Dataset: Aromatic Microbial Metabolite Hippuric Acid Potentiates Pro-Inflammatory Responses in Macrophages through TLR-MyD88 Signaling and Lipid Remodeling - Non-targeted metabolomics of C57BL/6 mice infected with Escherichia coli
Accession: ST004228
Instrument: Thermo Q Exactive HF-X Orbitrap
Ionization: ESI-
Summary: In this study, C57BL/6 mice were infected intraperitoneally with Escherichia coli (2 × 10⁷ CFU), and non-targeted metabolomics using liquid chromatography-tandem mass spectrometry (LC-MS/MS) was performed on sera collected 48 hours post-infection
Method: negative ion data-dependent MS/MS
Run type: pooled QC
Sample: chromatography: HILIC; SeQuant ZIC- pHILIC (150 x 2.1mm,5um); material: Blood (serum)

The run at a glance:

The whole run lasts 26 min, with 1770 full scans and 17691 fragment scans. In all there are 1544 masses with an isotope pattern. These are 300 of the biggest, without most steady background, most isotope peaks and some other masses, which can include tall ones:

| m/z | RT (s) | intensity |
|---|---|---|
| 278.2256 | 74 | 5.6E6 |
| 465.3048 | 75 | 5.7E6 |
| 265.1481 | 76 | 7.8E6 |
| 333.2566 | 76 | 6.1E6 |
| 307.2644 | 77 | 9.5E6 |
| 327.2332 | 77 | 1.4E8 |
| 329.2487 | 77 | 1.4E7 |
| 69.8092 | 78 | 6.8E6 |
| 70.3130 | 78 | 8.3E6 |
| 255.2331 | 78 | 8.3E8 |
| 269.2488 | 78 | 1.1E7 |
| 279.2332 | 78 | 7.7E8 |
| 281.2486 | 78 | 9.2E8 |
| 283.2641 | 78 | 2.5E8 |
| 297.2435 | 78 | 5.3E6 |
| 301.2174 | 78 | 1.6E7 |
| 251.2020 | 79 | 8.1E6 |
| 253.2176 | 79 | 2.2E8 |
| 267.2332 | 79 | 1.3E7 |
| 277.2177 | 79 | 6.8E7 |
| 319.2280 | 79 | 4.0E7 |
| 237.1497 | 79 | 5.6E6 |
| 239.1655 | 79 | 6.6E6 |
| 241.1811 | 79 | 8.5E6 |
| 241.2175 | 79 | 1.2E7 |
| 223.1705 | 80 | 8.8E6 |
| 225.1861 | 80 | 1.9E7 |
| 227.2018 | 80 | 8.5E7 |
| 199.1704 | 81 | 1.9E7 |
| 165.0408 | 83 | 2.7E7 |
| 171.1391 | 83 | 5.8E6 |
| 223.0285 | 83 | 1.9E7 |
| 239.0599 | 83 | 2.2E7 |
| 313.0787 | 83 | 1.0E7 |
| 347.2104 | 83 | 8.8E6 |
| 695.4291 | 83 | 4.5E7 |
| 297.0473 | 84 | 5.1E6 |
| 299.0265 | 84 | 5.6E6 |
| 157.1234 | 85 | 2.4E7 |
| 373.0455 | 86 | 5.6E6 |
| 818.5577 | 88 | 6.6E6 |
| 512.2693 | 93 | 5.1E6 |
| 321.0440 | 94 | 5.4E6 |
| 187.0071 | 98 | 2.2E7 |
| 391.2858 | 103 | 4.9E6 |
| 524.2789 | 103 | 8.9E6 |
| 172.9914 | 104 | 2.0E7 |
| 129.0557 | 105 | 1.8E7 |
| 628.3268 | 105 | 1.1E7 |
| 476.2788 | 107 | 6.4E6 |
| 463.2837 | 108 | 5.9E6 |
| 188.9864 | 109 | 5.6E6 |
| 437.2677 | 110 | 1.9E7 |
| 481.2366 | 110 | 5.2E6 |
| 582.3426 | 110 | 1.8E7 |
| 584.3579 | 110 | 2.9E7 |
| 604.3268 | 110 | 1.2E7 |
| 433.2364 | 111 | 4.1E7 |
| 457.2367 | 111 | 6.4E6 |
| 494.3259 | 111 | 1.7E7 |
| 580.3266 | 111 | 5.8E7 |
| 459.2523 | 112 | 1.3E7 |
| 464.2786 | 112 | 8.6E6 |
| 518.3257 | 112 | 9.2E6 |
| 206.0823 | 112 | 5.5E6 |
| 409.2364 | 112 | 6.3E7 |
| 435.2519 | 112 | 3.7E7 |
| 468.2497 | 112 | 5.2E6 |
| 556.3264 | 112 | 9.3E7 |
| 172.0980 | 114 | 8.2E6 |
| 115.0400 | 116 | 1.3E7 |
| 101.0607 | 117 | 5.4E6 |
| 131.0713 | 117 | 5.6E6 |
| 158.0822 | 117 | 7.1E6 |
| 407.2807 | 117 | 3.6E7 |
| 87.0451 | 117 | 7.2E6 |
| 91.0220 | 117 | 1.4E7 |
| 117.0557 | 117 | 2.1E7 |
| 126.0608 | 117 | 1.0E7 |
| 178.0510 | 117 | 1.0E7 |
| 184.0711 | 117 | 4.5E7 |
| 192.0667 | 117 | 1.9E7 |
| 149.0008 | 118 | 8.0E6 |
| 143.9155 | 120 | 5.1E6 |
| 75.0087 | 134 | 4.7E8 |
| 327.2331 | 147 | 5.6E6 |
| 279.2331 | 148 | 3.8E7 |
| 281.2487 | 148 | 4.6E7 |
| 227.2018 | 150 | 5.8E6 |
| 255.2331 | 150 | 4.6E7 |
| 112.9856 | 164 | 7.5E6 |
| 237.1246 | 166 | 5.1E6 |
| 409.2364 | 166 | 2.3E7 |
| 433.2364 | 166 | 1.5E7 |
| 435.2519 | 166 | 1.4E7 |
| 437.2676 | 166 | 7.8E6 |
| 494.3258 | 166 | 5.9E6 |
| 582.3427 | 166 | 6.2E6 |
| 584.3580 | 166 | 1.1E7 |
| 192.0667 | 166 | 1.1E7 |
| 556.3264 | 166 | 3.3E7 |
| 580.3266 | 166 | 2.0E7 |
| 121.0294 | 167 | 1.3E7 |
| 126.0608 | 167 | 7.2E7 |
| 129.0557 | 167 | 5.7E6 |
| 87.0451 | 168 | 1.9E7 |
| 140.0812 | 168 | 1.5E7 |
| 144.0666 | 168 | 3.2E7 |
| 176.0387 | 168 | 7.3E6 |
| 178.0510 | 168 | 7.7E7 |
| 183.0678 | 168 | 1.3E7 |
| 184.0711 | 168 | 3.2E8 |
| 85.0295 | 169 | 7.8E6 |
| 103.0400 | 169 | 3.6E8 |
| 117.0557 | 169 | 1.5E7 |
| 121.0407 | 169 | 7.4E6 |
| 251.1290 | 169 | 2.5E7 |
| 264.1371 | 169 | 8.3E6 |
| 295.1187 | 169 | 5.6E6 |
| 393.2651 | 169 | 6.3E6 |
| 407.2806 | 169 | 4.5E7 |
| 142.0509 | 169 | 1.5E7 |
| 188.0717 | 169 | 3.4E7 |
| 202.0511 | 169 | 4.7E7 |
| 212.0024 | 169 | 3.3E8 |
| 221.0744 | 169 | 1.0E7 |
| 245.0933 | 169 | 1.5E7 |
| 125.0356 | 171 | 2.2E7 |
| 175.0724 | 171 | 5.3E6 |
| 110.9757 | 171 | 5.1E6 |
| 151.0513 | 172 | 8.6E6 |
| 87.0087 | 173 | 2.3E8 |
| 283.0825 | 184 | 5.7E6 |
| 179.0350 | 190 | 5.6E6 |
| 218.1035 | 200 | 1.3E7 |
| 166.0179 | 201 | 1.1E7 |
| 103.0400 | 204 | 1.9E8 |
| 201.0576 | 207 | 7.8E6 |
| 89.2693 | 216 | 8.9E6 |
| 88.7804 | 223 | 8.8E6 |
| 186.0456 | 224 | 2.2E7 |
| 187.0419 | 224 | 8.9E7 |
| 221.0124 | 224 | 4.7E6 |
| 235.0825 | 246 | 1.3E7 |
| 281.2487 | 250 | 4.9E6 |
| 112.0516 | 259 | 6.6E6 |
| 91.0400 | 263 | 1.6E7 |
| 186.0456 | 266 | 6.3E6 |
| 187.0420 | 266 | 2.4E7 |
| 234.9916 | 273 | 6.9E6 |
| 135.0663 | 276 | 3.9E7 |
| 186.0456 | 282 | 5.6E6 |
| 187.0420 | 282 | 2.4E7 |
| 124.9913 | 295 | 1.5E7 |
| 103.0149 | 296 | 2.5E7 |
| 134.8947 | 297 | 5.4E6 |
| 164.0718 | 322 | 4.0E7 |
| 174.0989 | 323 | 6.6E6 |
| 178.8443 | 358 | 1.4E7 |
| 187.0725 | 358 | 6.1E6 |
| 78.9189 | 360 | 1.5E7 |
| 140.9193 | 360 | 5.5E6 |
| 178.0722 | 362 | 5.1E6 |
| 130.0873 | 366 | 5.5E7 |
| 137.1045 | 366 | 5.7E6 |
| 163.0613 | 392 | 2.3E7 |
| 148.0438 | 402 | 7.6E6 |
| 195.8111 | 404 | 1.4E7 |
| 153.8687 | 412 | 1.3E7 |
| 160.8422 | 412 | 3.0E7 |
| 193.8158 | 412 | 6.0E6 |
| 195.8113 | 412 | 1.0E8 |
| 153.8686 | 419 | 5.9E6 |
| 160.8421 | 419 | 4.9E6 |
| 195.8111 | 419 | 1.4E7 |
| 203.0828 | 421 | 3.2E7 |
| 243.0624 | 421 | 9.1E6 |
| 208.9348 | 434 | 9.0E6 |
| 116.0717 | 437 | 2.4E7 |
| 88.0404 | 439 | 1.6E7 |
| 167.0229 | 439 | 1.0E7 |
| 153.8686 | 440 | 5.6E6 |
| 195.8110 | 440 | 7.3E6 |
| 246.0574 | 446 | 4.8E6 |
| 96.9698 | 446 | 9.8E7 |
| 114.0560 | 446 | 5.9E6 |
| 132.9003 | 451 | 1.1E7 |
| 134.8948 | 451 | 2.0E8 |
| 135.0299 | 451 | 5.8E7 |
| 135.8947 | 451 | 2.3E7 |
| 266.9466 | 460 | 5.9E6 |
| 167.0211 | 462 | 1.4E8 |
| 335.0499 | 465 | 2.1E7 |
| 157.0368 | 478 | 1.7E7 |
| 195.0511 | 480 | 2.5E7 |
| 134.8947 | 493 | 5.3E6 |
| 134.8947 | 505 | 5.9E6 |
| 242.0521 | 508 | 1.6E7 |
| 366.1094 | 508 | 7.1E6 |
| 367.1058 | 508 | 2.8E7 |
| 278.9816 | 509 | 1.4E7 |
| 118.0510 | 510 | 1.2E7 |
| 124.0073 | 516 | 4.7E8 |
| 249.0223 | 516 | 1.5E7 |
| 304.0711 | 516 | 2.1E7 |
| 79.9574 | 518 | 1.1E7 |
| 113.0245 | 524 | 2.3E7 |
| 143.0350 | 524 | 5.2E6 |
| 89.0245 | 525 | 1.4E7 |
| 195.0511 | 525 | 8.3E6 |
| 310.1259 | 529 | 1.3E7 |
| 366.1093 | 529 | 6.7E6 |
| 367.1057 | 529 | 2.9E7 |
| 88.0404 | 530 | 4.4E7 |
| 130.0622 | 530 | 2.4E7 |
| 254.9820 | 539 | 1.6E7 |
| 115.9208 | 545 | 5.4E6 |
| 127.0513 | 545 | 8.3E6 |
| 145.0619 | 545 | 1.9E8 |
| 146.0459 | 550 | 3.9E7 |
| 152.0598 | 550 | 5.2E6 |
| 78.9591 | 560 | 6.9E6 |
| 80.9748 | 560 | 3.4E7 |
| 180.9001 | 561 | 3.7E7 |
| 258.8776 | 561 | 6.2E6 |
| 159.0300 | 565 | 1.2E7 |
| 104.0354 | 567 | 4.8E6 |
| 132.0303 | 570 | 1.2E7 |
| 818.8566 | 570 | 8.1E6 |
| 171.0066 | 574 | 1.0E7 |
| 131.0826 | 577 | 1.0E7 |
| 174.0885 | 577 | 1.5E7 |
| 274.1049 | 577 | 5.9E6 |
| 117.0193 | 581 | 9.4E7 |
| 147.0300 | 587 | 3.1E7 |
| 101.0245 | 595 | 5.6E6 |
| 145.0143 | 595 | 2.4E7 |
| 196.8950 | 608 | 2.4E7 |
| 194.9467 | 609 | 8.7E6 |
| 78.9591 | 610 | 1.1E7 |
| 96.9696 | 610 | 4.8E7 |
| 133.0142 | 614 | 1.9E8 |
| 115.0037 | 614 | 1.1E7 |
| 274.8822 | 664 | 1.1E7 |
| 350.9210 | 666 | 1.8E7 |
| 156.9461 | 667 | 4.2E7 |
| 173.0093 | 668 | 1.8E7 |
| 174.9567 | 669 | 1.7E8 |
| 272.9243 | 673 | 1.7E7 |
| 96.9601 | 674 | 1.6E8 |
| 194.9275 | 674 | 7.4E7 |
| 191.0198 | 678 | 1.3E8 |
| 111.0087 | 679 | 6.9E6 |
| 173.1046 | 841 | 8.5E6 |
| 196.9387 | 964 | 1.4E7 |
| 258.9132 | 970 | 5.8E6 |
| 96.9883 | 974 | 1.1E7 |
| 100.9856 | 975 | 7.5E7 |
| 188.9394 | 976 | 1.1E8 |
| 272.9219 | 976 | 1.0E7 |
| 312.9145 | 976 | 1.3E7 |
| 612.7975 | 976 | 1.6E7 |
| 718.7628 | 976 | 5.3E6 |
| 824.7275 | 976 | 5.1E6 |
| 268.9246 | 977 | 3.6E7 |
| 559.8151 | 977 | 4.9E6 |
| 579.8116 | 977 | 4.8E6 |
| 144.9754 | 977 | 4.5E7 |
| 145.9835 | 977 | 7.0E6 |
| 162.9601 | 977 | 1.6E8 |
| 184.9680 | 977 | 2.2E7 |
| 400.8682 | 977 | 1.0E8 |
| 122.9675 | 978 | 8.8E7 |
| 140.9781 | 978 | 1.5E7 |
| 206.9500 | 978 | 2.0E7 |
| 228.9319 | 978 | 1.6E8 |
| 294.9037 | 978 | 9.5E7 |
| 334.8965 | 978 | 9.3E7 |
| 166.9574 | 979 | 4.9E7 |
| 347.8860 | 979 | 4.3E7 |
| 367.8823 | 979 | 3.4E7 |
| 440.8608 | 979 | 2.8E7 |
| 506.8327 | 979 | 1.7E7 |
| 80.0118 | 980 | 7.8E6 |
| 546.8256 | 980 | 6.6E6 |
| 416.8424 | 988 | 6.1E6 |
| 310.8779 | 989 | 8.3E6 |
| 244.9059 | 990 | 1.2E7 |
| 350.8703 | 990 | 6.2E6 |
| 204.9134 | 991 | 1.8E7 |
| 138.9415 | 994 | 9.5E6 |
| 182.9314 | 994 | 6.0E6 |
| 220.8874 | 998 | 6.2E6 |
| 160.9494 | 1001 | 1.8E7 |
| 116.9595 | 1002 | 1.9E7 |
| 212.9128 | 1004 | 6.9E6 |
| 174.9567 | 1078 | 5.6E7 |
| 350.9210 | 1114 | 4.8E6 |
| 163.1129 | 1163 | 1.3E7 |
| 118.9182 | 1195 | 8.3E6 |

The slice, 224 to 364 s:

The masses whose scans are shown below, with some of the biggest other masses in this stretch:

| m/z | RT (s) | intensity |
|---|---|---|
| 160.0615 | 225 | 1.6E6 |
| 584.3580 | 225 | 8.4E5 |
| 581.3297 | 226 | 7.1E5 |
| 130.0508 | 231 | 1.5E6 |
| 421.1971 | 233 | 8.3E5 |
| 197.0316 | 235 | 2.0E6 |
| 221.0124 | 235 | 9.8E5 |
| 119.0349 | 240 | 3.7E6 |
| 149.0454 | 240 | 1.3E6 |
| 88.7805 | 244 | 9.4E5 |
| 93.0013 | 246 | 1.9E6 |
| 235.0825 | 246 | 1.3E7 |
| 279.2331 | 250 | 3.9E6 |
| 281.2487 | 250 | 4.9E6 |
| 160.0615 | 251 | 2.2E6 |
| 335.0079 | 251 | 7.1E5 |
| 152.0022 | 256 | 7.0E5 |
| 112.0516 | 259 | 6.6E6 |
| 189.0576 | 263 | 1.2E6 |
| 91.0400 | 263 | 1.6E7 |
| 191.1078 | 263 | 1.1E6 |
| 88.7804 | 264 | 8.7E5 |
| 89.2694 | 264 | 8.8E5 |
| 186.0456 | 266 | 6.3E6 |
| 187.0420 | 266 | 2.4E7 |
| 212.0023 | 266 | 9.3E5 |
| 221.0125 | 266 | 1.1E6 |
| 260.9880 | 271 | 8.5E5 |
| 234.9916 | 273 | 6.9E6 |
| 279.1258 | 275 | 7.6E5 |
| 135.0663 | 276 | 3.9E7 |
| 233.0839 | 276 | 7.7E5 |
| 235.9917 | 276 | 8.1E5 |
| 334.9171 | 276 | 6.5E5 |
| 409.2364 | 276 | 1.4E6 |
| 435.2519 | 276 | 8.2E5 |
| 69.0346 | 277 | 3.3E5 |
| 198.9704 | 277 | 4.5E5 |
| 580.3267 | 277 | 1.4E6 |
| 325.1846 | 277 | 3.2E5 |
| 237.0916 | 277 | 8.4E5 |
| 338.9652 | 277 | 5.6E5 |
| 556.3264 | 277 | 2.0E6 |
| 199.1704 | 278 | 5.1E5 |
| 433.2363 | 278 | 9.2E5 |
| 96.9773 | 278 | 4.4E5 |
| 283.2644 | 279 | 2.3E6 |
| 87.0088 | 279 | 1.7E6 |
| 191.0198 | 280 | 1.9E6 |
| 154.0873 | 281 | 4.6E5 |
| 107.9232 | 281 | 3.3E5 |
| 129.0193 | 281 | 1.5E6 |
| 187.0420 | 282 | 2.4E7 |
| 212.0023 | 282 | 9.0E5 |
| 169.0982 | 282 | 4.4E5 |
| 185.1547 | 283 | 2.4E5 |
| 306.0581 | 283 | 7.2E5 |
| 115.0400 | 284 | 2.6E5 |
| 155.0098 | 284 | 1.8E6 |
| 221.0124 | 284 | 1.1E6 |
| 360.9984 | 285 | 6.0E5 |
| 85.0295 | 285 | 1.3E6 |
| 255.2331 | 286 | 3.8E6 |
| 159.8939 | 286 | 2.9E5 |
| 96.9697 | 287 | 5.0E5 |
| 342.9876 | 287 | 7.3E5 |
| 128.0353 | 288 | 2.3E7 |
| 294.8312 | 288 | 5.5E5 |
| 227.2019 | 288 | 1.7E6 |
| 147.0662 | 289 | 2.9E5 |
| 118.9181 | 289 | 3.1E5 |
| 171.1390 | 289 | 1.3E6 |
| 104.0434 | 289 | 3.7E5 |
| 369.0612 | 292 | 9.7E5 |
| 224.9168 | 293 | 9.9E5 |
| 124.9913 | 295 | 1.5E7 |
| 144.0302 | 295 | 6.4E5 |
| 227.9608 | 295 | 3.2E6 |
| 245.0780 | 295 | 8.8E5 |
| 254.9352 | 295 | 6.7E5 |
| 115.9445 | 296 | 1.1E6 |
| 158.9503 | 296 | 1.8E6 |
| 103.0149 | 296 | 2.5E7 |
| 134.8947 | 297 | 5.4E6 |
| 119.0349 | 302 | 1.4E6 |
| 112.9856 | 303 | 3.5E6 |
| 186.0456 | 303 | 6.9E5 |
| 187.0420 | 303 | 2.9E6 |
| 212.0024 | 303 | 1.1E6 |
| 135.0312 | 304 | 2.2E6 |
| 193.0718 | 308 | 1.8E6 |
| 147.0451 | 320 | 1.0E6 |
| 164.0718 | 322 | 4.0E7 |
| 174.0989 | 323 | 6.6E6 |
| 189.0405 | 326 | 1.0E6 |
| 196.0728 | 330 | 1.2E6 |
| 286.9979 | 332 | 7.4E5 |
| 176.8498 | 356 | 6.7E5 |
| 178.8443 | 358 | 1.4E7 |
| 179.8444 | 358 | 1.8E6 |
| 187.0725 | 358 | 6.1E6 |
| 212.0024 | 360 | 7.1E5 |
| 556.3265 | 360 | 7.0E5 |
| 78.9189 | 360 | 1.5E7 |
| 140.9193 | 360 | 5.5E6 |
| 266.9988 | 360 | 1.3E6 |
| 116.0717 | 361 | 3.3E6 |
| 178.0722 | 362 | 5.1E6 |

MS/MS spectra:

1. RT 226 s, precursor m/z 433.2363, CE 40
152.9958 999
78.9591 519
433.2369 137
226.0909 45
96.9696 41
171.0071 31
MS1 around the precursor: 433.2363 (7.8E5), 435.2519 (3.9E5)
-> Ion C21H38O7P-, likely [M-H]- of C21H39O7P; structure open. Likely class: Glycerophospholipids.
Peak assignments: 78.9591 O3P- | 96.9696 H2O4P- | 152.9958 C3H6O5P- | 433.2369 precursor

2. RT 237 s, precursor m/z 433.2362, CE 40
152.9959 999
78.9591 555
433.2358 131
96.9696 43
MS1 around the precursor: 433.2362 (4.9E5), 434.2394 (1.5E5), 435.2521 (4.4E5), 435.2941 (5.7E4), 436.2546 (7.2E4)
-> Ion C21H38O7P-, likely [M-H]- of C21H39O7P; structure open. Likely class: Glycerophospholipids.
Peak assignments: 78.9591 O3P- | 96.9696 H2O4P- | 152.9959 C3H6O5P- | 433.2358 precursor

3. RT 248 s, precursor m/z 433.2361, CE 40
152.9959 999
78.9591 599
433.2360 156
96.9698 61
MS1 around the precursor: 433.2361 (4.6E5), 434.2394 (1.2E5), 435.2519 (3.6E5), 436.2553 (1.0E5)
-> Ion formula C21H38O7P-; adduct and structure open. Likely class: Glycerophospholipids.
Peak assignments: 78.9591 O3P- | 96.9698 H2O4P- | 152.9959 C3H6O5P- | 433.2360 precursor

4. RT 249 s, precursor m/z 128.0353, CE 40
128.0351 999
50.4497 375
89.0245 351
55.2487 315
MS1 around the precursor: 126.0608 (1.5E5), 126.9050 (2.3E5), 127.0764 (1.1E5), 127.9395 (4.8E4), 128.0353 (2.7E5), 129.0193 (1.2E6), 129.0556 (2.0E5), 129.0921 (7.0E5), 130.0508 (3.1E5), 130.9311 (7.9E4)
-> Ion formula C5H6NO3-; adduct and structure open. Possibly formed in the source.

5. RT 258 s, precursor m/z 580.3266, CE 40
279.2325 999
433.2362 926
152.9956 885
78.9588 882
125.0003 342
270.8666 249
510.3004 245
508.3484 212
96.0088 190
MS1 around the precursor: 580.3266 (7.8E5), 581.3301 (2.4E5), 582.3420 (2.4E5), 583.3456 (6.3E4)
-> Tentative formulas, best first: C27H51NO10P- 0.89. Under C27H51NO10P-: peaks explained: 433.2362 C21H38O7P-, 279.2325 C18H31O2-, 152.9956 C3H6O5P-, 125.0003 C2H6O4P-, 96.0088 C4H2NO2-, 78.9588 O3P-. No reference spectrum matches.

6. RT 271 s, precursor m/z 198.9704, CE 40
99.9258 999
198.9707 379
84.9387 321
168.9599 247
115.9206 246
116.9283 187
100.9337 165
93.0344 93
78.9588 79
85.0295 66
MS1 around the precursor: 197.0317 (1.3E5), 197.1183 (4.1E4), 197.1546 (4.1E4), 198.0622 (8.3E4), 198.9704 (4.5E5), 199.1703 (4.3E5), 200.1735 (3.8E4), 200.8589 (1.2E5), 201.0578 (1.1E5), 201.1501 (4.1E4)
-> Likely inorganic or metal-containing ion.

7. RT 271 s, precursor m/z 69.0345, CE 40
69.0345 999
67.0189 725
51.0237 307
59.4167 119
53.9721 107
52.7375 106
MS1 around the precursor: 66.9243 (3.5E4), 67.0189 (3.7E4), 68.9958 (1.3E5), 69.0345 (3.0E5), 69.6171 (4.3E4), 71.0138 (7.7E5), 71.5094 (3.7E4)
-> Ion C4H5O-, likely [M-H]- of C4H6O; structure open.

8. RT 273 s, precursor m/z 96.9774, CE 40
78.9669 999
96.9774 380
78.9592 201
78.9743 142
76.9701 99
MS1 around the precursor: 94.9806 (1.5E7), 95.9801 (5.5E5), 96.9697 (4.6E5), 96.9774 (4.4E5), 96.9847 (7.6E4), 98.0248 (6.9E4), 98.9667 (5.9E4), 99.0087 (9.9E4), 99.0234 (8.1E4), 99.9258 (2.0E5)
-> Likely inorganic or metal-containing ion. The spectrum may be mixed.

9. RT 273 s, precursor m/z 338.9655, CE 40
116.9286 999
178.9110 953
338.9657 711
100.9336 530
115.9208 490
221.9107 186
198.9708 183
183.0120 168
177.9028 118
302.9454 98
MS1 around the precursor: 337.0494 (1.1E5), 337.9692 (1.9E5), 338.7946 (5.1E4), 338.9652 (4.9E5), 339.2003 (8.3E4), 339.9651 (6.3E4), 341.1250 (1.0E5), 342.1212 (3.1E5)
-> Likely inorganic or metal-containing ion.

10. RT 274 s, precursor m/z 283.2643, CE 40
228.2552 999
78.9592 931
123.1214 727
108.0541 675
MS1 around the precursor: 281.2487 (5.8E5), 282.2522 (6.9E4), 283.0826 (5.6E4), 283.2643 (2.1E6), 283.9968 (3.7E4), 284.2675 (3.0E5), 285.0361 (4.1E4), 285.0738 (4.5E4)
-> Best ion formula, uncertain: C18H35O2-. Some main peaks are unassigned, so the spectrum may be mixed.

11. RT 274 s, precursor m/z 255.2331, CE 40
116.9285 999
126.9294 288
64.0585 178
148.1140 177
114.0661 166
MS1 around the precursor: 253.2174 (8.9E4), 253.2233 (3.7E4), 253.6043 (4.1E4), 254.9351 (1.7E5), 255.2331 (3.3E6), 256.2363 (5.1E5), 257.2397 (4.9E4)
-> Best ion formula, uncertain: C16H31O2-. Possibly formed in the source. Some main peaks are unassigned, so the spectrum may be mixed.

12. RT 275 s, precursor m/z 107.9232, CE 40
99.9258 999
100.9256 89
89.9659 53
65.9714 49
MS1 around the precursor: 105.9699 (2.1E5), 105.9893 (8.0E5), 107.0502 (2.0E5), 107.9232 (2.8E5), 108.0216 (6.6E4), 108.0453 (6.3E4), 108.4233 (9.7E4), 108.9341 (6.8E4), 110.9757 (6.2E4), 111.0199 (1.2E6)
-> Likely inorganic or metal-containing ion.

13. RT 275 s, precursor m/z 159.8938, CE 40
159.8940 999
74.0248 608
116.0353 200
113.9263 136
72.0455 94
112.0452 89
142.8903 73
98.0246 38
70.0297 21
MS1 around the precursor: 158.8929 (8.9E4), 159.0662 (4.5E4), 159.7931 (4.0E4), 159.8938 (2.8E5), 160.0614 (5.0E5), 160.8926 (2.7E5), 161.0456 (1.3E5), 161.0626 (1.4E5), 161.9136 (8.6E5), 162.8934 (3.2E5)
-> No confident formula. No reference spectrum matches. The spectrum may be mixed.

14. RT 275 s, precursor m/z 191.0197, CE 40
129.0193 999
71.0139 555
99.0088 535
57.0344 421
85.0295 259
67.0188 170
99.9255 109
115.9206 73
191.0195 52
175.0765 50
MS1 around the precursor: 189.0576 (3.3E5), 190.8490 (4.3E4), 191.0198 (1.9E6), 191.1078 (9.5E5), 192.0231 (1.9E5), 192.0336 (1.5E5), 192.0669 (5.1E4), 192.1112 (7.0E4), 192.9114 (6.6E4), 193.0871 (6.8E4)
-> Ion C6H7O7-, likely [M-H]- of C6H8O7; structure open.
Peak assignments: 57.0344 C3H5O- loss of C3H2O6 | 67.0188 C4H3O- loss of C2H4O6 | 71.0139 C3H3O2- loss of C3H4O5 | 85.0295 C4H5O2- loss of C2H2O5 | 99.0088 C4H3O3- loss of C2H4O4 | 129.0193 C5H5O4- loss of CH2O3 | 191.0195 precursor

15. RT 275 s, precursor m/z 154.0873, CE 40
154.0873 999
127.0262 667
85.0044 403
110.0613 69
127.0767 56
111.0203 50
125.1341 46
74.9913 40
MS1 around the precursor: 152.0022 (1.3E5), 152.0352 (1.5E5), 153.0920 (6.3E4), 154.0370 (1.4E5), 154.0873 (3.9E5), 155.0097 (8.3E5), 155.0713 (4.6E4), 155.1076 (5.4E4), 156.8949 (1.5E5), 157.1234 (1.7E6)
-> No confident formula. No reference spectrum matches.

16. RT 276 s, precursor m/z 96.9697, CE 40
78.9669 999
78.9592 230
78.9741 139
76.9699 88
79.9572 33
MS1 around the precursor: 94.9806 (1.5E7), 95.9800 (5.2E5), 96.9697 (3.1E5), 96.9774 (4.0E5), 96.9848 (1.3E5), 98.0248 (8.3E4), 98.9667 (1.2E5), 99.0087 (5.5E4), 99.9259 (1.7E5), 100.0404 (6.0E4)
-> Likely inorganic or metal-containing ion. The spectrum may be mixed.

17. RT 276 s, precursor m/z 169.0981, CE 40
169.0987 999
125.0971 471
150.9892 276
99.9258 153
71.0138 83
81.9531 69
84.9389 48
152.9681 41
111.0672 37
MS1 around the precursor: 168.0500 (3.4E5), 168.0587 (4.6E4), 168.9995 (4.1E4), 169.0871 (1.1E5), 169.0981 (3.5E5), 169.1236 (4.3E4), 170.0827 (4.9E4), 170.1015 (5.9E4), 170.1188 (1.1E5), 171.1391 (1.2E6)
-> Best ion formula, uncertain: C8H13N2O2-. This spectrum alone may not be enough to confirm it.

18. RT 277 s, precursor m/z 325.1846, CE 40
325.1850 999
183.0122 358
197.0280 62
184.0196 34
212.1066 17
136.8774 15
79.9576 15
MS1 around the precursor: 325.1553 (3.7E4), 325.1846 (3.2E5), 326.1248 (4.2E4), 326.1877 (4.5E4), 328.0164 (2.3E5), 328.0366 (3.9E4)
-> [M-H]- of C18H30O3S; a weak lead is 4-dodecan-6-ylbenzenesulfonic acid, CCCCCCC(CCCCC)c1ccc(S(=O)(=O)O)cc1 or something close to it. Likely class: Benzene and substituted derivatives.
Peak assignments: 183.0122 C8H7O3S- loss of C10H22 | 197.0280 C9H9O3S- loss of C9H20 | 325.1850 precursor

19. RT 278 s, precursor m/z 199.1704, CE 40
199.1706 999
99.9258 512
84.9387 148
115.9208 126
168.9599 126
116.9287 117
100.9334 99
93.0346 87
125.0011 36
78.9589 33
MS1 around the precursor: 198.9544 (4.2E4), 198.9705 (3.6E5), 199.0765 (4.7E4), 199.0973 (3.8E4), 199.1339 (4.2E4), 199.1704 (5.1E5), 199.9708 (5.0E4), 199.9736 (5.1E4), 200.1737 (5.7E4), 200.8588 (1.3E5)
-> Ion formula C12H23O2-; adduct and structure open. The spectrum may be mixed.

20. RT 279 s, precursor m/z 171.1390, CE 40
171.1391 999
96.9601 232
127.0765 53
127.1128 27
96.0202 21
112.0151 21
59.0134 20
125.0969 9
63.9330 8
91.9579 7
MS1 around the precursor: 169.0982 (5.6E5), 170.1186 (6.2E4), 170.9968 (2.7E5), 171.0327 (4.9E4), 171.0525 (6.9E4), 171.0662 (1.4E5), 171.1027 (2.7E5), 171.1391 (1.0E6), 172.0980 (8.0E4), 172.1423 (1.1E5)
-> Ion C10H19O2-, likely [M-H]- of C10H20O2; structure open.

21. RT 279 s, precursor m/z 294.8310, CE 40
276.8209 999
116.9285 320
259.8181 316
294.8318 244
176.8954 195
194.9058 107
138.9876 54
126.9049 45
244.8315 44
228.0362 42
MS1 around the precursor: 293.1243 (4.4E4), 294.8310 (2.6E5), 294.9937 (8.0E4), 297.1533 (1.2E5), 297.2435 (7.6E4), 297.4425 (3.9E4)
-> Likely inorganic or metal-containing ion.

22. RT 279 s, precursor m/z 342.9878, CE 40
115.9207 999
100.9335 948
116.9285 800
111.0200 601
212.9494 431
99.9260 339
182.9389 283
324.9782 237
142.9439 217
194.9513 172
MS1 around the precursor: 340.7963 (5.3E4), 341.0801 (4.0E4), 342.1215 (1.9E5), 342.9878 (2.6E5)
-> Likely inorganic or metal-containing ion.

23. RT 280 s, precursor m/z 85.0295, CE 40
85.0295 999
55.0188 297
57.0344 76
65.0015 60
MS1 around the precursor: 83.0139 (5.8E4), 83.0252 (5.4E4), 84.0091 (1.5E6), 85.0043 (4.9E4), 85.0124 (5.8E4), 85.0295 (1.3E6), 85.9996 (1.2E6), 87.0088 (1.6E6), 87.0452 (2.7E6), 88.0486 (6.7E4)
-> Ion C4H5O2-, likely [M-H]- of C4H6O2; structure open.
Ranked candidates for C4H6O2 [M-H]-: 3-methyl-2H-oxet-4-ol, CC1=C(O)OC1 0.08 | Cyclopropane carboxylic acid, O=C(O)C1CC1 0.06 | not listed 0.86
Peak assignments: 55.0188 C3H3O- loss of CH2O | 57.0344 C3H5O- loss of CO | 85.0295 precursor

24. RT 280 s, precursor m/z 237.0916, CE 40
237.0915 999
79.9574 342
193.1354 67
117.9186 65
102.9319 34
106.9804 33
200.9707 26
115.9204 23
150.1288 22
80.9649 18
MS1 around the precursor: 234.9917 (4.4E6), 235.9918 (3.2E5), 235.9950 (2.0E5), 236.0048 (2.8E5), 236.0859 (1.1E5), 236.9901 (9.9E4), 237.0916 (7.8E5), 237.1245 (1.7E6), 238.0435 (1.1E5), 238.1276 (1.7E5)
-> Ion C8H17N2O4S-, likely [M-H]- of C8H18N2O4S; structure open. Likely class: Diazinanes.
Ranked candidates for C8H18N2O4S [M-H]-: 4-(2-Hydroxyethyl)-1-piperazineethanesulfonic acid, O=S(=O)(O)CCN1CCN(CCO)CC1 0.44 | not listed 0.56
Peak assignments: 80.9649 HO3S- loss of C8H16N2O | 106.9804 C2H3O3S- loss of C6H14N2O | 237.0915 precursor

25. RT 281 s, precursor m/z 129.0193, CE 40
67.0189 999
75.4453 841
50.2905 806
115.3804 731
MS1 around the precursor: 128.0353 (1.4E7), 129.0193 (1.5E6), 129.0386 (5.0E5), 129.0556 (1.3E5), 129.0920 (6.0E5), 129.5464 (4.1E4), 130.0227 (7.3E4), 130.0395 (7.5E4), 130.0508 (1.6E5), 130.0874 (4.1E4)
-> Ion formula C5H5O4-; adduct and structure open. A better scan would help confirm this.

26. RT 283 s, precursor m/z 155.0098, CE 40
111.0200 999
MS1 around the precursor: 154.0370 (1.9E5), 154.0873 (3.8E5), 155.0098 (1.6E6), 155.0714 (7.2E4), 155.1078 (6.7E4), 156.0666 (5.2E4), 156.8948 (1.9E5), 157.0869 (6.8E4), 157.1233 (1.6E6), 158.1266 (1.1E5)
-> [M-H]- of C5H4N2O4; best candidate, uncertain: Orotic acid, O=C(O)c1cc(O)nc(O)n1. A better scan would help confirm this.
Ranked candidates for C5H4N2O4 [M-H]-: Orotic acid, O=C(O)c1cc(O)nc(O)n1 0.53 | not listed 0.47
Peak assignments: 111.0200 C4H3N2O2- loss of CO2

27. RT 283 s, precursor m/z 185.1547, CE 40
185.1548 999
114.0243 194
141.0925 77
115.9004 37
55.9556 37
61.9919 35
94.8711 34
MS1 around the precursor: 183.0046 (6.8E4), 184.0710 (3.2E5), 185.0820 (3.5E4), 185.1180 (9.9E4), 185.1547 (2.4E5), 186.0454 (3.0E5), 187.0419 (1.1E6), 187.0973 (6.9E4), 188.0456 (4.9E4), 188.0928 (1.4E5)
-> Ion C11H21O2-, likely [M-H]- of C11H22O2; structure open.

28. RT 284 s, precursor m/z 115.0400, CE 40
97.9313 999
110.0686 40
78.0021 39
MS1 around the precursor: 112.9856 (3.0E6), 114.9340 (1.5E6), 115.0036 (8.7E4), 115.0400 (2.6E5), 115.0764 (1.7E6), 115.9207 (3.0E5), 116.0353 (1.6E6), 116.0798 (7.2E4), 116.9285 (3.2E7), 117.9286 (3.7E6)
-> Best ion formula, uncertain: C5H7O3-. The spectrum may be mixed.

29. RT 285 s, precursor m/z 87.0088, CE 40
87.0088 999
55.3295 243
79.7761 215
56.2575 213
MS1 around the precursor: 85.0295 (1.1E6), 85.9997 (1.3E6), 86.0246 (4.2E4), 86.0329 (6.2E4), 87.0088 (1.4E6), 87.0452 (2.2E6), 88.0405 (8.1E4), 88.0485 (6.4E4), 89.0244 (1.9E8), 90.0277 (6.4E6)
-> Ion formula C3H3O3-; adduct and structure open. Possibly formed in the source. The spectrum may be mixed.

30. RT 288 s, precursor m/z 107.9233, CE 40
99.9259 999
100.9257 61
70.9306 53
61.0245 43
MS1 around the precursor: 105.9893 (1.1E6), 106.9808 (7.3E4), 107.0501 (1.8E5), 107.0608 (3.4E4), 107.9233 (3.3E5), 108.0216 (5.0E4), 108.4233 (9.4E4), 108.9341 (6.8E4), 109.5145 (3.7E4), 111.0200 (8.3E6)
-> Likely inorganic or metal-containing ion.

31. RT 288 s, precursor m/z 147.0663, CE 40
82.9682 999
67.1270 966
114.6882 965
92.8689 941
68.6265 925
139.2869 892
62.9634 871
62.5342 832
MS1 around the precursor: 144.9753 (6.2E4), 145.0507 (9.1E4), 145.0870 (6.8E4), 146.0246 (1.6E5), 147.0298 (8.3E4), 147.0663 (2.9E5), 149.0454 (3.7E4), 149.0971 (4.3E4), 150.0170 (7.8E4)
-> Ion formula C6H11O4-; adduct and structure open. Some main peaks are unassigned, so the spectrum may be mixed.

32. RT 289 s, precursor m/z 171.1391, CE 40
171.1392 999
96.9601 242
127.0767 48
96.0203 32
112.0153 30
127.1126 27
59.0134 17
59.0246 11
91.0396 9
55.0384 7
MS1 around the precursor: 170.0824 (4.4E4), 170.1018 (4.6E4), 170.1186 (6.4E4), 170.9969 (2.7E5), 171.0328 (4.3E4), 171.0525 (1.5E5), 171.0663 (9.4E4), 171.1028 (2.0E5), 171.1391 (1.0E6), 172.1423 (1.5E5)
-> Best ion formula, uncertain: C10H19O2-. This spectrum alone may not be enough to confirm it.

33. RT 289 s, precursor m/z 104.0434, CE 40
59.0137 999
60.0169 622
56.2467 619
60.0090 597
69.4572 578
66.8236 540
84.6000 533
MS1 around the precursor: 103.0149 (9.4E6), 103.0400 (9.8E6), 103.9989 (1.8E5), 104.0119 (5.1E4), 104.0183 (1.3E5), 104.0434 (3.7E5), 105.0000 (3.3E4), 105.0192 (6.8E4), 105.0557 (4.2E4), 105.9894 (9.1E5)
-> Ion formula C4H7O3-; adduct and structure open. What was isolated is the M+1 isotope of that ion.

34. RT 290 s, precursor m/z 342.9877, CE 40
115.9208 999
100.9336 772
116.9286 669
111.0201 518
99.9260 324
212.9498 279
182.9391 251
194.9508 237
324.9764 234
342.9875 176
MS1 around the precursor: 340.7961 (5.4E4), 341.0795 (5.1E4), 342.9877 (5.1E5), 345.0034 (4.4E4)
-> Likely inorganic or metal-containing ion.

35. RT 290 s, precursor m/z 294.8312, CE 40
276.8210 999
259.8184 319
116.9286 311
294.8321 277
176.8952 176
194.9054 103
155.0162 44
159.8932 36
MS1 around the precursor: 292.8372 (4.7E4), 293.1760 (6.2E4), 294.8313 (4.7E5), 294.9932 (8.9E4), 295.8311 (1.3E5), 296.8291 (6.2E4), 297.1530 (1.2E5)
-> Likely inorganic or metal-containing ion.

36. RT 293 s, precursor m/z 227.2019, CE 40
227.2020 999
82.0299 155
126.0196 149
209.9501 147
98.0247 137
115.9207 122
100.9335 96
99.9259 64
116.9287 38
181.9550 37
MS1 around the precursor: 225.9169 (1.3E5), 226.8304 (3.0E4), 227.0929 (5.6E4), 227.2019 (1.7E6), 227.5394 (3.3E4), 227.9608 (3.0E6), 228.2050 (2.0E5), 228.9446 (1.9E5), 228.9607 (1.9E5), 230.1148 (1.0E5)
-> Ion C14H27O2-, likely [M-H]- of C14H28O2; structure open.

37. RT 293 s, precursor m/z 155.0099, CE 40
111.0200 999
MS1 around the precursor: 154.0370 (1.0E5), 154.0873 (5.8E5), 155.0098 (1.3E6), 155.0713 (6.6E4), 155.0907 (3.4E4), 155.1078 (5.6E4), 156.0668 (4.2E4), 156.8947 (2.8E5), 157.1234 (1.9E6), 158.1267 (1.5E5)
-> [M-H]- of C5H4N2O4; best candidate, uncertain: Orotic acid, O=C(O)c1cc(O)nc(O)n1. Likely class: Diazines.
Ranked candidates for C5H4N2O4 [M-H]-: Orotic acid, O=C(O)c1cc(O)nc(O)n1 0.56 | not listed 0.44
Peak assignments: 111.0200 C4H3N2O2- loss of CO2

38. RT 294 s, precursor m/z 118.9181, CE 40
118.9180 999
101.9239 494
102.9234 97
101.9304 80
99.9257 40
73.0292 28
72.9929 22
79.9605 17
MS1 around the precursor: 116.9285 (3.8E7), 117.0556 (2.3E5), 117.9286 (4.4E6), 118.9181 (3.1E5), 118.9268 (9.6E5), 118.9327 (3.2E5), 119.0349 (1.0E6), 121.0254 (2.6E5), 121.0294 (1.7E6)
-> Likely inorganic or metal-containing ion. The spectrum may be mixed.

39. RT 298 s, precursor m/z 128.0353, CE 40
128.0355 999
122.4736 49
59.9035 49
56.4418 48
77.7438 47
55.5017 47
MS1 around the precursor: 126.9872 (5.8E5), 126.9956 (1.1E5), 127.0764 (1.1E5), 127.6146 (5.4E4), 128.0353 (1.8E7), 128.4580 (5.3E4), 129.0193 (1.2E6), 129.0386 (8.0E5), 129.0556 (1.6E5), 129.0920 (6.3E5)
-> Ion formula C5H6NO3-; adduct and structure open. A better scan would help confirm this.

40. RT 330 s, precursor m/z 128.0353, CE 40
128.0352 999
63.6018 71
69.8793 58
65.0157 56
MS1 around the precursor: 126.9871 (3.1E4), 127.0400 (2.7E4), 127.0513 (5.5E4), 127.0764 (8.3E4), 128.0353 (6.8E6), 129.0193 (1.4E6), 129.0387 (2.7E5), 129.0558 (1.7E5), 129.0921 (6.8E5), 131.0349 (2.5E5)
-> Ion formula C5H6NO3-; adduct and structure open. This ion alone may not settle the call.

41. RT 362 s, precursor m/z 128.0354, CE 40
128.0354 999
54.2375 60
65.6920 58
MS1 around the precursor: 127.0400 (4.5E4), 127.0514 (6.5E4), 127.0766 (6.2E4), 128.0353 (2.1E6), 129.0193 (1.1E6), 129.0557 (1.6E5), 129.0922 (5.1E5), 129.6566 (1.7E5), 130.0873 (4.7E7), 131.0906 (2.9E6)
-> Ion formula C5H6NO3-; adduct and structure open. This ion alone may not settle the call.

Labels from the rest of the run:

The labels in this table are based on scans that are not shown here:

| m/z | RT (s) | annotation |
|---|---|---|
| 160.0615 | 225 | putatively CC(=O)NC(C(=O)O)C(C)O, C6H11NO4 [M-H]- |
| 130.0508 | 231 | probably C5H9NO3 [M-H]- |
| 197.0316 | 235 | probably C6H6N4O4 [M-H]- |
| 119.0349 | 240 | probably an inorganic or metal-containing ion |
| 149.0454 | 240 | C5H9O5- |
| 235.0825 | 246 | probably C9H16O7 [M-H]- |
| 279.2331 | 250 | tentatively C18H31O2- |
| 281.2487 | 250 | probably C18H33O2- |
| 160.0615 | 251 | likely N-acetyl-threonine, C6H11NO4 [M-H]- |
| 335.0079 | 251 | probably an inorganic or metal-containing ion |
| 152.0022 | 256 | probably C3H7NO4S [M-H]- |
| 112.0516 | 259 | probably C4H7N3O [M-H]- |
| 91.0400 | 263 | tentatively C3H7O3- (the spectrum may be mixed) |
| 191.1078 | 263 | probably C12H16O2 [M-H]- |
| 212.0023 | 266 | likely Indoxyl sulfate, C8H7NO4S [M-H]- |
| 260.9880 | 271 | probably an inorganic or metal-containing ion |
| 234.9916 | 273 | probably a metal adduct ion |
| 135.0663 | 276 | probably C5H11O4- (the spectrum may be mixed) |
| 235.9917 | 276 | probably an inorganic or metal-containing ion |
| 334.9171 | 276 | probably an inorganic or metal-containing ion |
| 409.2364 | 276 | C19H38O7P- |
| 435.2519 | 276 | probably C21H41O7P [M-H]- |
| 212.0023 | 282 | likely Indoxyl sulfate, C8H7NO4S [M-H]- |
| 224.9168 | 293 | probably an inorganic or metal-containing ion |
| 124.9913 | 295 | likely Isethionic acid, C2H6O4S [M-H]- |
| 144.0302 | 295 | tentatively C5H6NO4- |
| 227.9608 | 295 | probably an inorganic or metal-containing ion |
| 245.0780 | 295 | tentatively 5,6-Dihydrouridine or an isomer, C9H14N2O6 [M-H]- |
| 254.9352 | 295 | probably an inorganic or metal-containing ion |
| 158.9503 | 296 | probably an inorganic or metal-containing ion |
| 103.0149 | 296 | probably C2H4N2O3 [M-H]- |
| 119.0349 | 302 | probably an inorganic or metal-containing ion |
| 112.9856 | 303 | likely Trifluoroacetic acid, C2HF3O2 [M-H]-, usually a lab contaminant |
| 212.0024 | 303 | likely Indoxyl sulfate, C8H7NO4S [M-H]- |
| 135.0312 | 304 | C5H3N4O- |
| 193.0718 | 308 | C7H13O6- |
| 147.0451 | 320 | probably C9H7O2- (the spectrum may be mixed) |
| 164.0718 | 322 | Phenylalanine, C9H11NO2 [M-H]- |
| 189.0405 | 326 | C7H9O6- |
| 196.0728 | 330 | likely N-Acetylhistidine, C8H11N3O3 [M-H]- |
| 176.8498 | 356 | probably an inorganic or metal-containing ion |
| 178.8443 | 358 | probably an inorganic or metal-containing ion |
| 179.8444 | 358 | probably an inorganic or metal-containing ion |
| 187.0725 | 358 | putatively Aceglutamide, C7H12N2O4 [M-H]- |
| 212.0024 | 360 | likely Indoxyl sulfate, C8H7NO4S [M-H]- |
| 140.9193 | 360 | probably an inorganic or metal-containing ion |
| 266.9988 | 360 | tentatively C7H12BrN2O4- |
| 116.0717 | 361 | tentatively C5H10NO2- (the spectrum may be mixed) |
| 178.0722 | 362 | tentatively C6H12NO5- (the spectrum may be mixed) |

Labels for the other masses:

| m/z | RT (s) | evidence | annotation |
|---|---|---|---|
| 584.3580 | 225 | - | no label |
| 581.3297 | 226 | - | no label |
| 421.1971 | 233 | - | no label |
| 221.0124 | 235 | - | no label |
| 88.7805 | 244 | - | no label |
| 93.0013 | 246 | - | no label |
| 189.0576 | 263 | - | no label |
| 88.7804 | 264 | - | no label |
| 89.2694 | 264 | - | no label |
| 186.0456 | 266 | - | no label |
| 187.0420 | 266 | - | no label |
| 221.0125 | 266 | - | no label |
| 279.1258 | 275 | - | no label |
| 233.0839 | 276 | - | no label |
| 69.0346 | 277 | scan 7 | probably C4H6O [M-H]- |
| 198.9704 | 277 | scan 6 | probably an inorganic or metal-containing ion |
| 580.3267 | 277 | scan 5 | no label |
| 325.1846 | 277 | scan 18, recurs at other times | tentatively 4-dodecan-6-ylbenzenesulfonic acid or an isomer, C18H30O3S [M-H]-, usually a lab contaminant (perhaps background, or a peak's tail) |
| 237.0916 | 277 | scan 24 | probably C8H18N2O4S [M-H]- |
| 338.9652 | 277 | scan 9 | probably an inorganic or metal-containing ion |
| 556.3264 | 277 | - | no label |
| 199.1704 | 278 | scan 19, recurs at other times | probably C12H23O2- (the spectrum may be mixed) (perhaps background, or a peak's tail) |
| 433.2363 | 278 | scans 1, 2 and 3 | probably C21H39O7P [M-H]- |
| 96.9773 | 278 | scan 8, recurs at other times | probably an inorganic or metal-containing ion (perhaps background, or a peak's tail) |
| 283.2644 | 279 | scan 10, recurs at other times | tentatively C18H35O2- (the spectrum may be mixed) (perhaps background, or a peak's tail) |
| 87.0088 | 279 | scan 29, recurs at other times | probably C3H3O3- (the spectrum may be mixed) (perhaps background, or a peak's tail) |
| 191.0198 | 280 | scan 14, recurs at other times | probably C6H8O7 [M-H]- (perhaps background, or a peak's tail) |
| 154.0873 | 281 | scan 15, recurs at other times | no label (perhaps background, or a peak's tail) |
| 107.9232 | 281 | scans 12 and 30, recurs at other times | probably an inorganic or metal-containing ion (perhaps background, or a peak's tail) |
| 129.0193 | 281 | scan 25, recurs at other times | probably C5H5O4- (perhaps background, or a peak's tail) |
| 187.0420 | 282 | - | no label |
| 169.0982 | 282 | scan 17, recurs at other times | tentatively C8H13N2O2- (perhaps background, or a peak's tail) |
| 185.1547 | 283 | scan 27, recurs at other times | probably C11H22O2 [M-H]- (perhaps background, or a peak's tail) |
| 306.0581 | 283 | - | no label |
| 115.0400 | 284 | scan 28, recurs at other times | tentatively C5H7O3- (the spectrum may be mixed) (perhaps background, or a peak's tail) |
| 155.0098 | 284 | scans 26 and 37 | tentatively Orotic acid, C5H4N2O4 [M-H]- |
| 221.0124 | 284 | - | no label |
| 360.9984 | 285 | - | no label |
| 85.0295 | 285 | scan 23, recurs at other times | probably C4H6O2 [M-H]- (perhaps background, or a peak's tail) |
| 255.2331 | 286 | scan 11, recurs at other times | tentatively C16H31O2- (the spectrum may be mixed) (perhaps background, or a peak's tail) |
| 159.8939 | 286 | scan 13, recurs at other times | no label (perhaps background, or a peak's tail) |
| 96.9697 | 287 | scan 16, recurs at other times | probably an inorganic or metal-containing ion (perhaps background, or a peak's tail) |
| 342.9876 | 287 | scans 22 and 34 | probably an inorganic or metal-containing ion |
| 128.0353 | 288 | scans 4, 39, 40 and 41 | probably C5H6NO3- |
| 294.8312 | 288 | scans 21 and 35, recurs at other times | probably an inorganic or metal-containing ion (perhaps background, or a peak's tail) |
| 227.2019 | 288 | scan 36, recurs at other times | probably C14H28O2 [M-H]- (perhaps background, or a peak's tail) |
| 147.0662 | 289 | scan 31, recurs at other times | probably C6H11O4- (the spectrum may be mixed) (perhaps background, or a peak's tail) |
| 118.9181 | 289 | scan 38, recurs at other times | probably an inorganic or metal-containing ion (perhaps background, or a peak's tail) |
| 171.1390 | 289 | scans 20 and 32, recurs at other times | probably C10H20O2 [M-H]- (perhaps background, or a peak's tail) |
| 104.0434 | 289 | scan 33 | perhaps an isotope peak of C4H7O3- |
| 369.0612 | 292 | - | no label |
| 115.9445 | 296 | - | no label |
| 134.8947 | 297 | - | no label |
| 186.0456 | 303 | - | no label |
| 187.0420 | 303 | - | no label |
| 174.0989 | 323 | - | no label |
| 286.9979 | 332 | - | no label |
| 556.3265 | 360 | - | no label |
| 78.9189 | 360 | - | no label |